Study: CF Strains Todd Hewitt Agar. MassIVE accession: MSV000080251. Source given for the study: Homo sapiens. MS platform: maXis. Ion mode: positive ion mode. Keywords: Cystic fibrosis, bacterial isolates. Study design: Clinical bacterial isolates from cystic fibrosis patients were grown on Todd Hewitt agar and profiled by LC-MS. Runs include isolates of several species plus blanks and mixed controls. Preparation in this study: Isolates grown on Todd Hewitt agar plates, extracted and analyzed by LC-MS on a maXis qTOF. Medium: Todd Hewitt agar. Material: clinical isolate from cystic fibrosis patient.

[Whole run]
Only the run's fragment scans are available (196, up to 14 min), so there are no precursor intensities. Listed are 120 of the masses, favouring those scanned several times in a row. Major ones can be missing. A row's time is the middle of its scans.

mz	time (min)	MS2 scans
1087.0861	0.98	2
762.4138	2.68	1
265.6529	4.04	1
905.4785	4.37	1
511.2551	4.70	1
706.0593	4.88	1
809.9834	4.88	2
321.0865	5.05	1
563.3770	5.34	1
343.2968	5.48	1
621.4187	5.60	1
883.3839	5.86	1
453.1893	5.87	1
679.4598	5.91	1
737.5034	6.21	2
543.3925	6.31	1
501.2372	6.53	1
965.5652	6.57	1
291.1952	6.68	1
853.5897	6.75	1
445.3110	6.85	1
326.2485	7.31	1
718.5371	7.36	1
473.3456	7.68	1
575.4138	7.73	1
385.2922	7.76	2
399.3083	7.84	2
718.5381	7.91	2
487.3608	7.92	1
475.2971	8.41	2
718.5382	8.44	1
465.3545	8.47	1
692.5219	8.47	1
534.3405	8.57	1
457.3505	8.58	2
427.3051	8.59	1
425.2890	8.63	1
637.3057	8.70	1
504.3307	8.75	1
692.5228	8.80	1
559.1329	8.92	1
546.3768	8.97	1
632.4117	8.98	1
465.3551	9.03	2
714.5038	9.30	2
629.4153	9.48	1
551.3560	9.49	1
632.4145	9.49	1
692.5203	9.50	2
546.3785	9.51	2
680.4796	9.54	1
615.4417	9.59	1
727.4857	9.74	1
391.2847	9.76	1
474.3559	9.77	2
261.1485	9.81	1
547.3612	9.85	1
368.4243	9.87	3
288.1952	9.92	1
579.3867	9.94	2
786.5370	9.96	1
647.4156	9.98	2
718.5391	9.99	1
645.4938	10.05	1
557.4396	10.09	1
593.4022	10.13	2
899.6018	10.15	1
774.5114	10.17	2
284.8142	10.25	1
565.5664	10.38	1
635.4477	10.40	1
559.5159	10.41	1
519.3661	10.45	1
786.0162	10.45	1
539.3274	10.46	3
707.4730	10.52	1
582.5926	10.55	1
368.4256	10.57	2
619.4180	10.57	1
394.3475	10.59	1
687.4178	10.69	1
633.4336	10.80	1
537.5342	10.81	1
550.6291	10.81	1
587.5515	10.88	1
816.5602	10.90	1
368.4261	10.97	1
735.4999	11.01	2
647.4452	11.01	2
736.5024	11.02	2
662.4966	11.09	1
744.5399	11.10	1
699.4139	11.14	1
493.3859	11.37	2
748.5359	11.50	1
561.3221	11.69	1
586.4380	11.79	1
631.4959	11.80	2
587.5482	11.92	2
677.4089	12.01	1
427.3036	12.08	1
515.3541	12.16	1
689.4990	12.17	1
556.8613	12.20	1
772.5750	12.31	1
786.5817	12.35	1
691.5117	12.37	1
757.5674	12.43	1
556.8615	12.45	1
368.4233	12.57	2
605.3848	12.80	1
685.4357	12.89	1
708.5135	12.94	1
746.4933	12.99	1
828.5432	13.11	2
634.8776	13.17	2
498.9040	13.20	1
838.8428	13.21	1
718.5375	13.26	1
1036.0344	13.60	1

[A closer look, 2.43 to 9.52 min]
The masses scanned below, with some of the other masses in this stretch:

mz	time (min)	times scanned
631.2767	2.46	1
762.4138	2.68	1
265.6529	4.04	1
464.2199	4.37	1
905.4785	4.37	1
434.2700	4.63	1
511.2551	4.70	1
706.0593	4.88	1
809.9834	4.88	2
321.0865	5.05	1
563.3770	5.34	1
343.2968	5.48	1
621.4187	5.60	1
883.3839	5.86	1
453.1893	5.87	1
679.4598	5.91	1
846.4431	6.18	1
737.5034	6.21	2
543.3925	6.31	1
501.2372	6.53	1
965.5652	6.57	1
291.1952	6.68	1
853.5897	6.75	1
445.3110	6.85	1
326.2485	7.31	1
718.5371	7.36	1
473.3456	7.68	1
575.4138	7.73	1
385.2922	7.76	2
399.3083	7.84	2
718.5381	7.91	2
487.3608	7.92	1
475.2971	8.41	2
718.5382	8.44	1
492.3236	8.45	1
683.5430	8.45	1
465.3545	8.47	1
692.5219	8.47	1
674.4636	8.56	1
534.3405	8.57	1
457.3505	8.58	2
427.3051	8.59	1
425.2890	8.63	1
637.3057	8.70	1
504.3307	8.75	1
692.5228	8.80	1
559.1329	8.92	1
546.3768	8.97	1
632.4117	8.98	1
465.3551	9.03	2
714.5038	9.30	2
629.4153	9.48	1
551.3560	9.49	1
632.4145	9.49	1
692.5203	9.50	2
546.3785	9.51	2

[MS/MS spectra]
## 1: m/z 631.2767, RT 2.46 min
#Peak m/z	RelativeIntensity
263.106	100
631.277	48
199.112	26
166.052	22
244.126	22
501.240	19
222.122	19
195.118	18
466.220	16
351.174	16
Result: Ion C26H43N6O10S+, likely [M+H]+ of C26H42N6O10S; structure open. This scan alone may not settle the call.
Candidates for C26H42N6O10S [M+H]+, with the chance of each: CS(=O)CCC(NC(=O)C1CCCN1C(=O)C(CCC(=O)O)NC(=O)C(CCCCN)NC(=O)C1CCC(=O)N1)C(=O)O (in silico) 0.19; none of these 0.81
Peak formulas, by exact mass: 166.052 = C5H12NO3S+; 199.112 = C14H15O+; 222.122 = C11H16N3O2+; 244.126 = C5H18N5O6+; 631.277 = C26H43N6O10S+ precursor

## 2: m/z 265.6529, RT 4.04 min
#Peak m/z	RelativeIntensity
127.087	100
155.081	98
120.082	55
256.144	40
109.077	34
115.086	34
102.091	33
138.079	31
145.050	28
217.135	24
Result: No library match. No formula scored well.

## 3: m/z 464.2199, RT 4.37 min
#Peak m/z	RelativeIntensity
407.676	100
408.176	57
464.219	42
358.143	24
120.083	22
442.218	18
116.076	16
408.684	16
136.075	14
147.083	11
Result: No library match. No formula scored well.

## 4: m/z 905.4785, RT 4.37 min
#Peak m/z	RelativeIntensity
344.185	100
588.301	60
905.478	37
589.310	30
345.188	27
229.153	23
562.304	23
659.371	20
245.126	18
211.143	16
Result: Tentatively CC(NC(=O)C(NC(=O)C(N)Cc1ccccc1)C(C)C)C(=O)N1CCCC1C(=O)NC(Cc1ccccc1)C(=O)N1CCCC1C(=O)NC(CCC(=O)O)C(=O)NC(C(=O)O)C(C)C or a related isomer (C46H64N8O11, [M+H]+). This scan alone may not settle the call.
Peak formulas, by exact mass: 211.143 = C11H19N2O2+; 905.478 = C46H65N8O11+ precursor

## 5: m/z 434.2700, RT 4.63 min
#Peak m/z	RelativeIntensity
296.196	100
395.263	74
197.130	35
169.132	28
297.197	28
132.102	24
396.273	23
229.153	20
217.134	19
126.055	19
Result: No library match. No formula scored well.

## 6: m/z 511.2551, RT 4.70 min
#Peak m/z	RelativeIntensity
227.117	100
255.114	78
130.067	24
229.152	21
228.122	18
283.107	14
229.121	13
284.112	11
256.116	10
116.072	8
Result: Ion C27H35N4O6+, likely [M+H]+ of C27H34N4O6; structure open. This scan alone may not settle the call.
Peak formulas, by exact mass: 227.117 = C14H15N2O+; 283.107 = C16H15N2O3+; 284.112 = C13H18NO6+

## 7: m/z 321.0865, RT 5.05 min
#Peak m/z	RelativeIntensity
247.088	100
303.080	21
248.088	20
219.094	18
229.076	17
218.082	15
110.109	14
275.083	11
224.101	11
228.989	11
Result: Tentative composition C18H13N2O4+.

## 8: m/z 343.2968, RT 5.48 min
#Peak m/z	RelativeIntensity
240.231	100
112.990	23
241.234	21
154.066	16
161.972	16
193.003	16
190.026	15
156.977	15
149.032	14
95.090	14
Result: Tentative composition C19H39N2O3+. Some main peaks are unassigned, so the spectrum may be mixed.

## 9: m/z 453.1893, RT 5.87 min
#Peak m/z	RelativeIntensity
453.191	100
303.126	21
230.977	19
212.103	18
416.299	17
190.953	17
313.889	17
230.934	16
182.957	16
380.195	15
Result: Tentative composition C24H30NaO7+. Another ion of the same compound would help confirm this. Some main peaks are unassigned, so the spectrum may be mixed.

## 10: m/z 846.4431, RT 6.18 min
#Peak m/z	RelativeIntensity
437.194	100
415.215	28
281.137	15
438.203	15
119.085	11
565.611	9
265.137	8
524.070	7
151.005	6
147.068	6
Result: Tentative composition C48H64NO12+. Another ion of the same compound would help confirm this.
Peak formulas, by exact mass: 119.085 = C9H11+; 281.137 = C15H21O5+; 415.215 = C17H35O11+; 437.194 = C26H29O6+; 438.203 = C29H28NO3+

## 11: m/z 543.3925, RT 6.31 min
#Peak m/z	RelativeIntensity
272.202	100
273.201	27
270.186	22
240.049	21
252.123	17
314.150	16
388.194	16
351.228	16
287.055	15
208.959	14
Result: Tentative composition C36H51N2O2+. This scan alone may not settle the call. Some main peaks are unassigned, so the spectrum may be mixed.

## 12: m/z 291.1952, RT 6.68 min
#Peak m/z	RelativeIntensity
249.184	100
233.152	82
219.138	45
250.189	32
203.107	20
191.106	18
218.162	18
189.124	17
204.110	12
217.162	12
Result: Tentative composition C18H27O3+.
Peak formulas, by exact mass: 191.106 = C12H15O2+ (C6H12O lost); 203.107 = C13H15O2+ (C5H12O lost); 219.138 = C14H19O2+ (C4H8O lost); 233.152 = C15H21O2+ (C3H6O lost); 249.184 = C16H25O2+ (C2H2O lost)

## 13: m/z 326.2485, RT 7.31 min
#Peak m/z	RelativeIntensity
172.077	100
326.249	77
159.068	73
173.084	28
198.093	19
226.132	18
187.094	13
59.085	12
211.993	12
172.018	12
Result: The ion is C22H32NO+.

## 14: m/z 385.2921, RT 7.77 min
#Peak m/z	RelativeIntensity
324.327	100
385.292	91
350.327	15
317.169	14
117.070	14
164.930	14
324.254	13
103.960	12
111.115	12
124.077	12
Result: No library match. No formula scored well. Small ions: 124.077 C7H10NO+, 117.070 C9H9+.

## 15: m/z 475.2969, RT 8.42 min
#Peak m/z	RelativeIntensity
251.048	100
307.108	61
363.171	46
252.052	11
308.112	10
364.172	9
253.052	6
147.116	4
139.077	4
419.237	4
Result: Ion C28H44O4P+, likely [M+H]+ of C28H43O4P; structure open.

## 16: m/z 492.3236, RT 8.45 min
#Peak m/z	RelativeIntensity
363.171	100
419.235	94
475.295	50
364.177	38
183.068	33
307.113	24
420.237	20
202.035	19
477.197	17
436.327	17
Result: Appears at about the same time as scan 15, and the two masses fit one molecule, C28H43O4P, as [M+H]+ there and [M+NH4]+ here. Going by this scan only: Tentative composition C30H42N3O3+. This scan alone may not settle the call.
Peak formulas, by exact mass: 363.171 = C22H23N2O3+ (C8H19N lost); 419.235 = C26H31N2O3+ (C4H11N lost); 436.327 = C28H42N3O+ (C2O2 lost); 475.295 = C30H39N2O3+ (NH3 lost)

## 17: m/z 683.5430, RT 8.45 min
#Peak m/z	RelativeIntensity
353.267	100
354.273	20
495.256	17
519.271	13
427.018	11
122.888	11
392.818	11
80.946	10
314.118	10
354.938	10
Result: The ion is C38H76NaO8+. This scan alone may not settle the call.

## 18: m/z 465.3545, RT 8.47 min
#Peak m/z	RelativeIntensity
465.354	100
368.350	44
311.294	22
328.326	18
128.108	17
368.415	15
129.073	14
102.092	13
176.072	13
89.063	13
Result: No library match. No formula scored well. Small ions: 102.092 C5H12NO+.

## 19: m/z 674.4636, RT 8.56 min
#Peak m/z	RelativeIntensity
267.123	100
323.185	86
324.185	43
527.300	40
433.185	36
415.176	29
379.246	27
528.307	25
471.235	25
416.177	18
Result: Tentative composition C39H64NO8+. Another ion of the same compound would help confirm this.
Peak formulas, by exact mass: 267.123 = C14H19O5+; 323.185 = C18H27O5+; 379.246 = C22H35O5+; 433.185 = C23H29O8+

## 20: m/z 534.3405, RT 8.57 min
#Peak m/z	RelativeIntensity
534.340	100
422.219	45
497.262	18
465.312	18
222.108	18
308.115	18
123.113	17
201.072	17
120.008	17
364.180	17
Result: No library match. No formula scored well.

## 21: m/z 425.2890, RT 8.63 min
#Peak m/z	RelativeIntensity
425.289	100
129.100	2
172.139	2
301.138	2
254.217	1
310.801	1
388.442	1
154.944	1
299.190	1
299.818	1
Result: Tentative composition C22H42NaO6+. This scan alone may not settle the call.

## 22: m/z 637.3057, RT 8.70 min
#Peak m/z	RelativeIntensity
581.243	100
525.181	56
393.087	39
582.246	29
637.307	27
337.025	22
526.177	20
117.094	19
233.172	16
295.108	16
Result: Tentative composition C23H46N6NaO13+. This scan alone may not settle the call.

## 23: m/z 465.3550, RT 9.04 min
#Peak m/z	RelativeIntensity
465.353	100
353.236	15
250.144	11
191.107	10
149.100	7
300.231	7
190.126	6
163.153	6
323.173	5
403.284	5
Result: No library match. No formula scored well.

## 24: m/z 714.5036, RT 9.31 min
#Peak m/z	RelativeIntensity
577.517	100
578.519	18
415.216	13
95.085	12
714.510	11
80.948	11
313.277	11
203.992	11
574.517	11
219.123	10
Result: Ion C37H74NNaO8P+, likely [M+Na]+ of C37H74NO8P; structure open. This scan alone may not settle the call.
Peak formulas, by exact mass: 95.085 = C7H11+; 219.123 = C10H19O5+; 574.517 = C35H69NNaO3+ (C2H5O5P lost); 714.510 = C37H74NNaO8P+ precursor

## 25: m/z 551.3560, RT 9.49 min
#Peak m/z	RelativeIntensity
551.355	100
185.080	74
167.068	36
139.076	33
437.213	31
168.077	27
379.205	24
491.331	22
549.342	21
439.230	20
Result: Ion C29H52NaO8+, likely [M+Na]+ of C29H52O8; structure open. This scan alone may not settle the call.
Peak formulas, by exact mass: 139.076 = C8H11O2+; 185.080 = C9H13O4+; 379.205 = C19H32NaO6+ (C10H20O2 lost); 437.213 = C21H34NaO8+ (C8H18 lost); 439.230 = C21H36NaO8+ (C8H16 lost); 491.331 = C27H48NaO6+ (C2H4O2 lost); 551.355 = C29H52NaO8+ precursor

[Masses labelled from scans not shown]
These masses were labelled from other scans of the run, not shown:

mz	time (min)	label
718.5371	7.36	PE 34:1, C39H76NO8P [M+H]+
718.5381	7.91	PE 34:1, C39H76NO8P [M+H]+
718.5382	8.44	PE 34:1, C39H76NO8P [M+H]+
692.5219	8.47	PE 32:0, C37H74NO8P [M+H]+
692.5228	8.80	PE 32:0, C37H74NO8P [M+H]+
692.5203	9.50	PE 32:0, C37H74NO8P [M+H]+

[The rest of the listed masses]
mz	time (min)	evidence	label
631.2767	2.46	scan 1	probably C26H42N6O10S [M+H]+
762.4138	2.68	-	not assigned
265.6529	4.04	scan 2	not assigned
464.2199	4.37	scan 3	not assigned
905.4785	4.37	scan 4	tentatively CC(NC(=O)C(NC(=O)C(N)Cc1ccccc1)C(C)C)C(=O)N1CCCC1C(=O)NC(Cc1ccccc1)C(=O)N1CCCC1C(=O)NC(CCC(=O)O)C(=O)NC(C(=O)O)C(C)C or an isomer, C46H64N8O11 [M+H]+
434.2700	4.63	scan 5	not assigned
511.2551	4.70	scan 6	probably C27H34N4O6 [M+H]+
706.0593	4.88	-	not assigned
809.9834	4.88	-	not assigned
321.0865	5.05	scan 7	tentatively C18H13N2O4+
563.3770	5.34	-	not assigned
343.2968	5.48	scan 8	tentatively C19H39N2O3+ (the spectrum may be mixed)
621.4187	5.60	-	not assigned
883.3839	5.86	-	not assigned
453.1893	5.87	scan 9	tentatively C24H30NaO7+ (the spectrum may be mixed)
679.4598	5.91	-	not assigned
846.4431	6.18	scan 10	tentatively C48H64NO12+
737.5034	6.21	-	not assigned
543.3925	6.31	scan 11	tentatively C36H51N2O2+ (the spectrum may be mixed)
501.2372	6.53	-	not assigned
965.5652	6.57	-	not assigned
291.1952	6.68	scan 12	tentatively C18H27O3+
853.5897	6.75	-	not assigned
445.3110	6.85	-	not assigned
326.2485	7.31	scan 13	probably C22H32NO+
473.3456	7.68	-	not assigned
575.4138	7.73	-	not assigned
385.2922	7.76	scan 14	not assigned
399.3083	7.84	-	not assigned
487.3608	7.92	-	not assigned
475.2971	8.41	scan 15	probably C28H43O4P [M+H]+
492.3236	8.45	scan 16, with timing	tentatively C30H42N3O3+, though it may just be [M+NH4]+ of the molecule that gives 475.2971 (C28H43O4P)
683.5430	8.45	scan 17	probably C38H76NaO8+
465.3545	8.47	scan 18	not assigned
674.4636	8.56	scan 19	tentatively C39H64NO8+
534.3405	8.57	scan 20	not assigned
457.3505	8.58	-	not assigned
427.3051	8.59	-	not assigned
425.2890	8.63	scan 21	tentatively C22H42NaO6+
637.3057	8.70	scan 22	tentatively C23H46N6NaO13+
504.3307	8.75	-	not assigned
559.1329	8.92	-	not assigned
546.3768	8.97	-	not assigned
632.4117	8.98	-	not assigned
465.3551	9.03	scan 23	not assigned
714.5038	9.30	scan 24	probably C37H74NO8P [M+Na]+
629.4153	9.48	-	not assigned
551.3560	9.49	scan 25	probably C29H52O8 [M+Na]+
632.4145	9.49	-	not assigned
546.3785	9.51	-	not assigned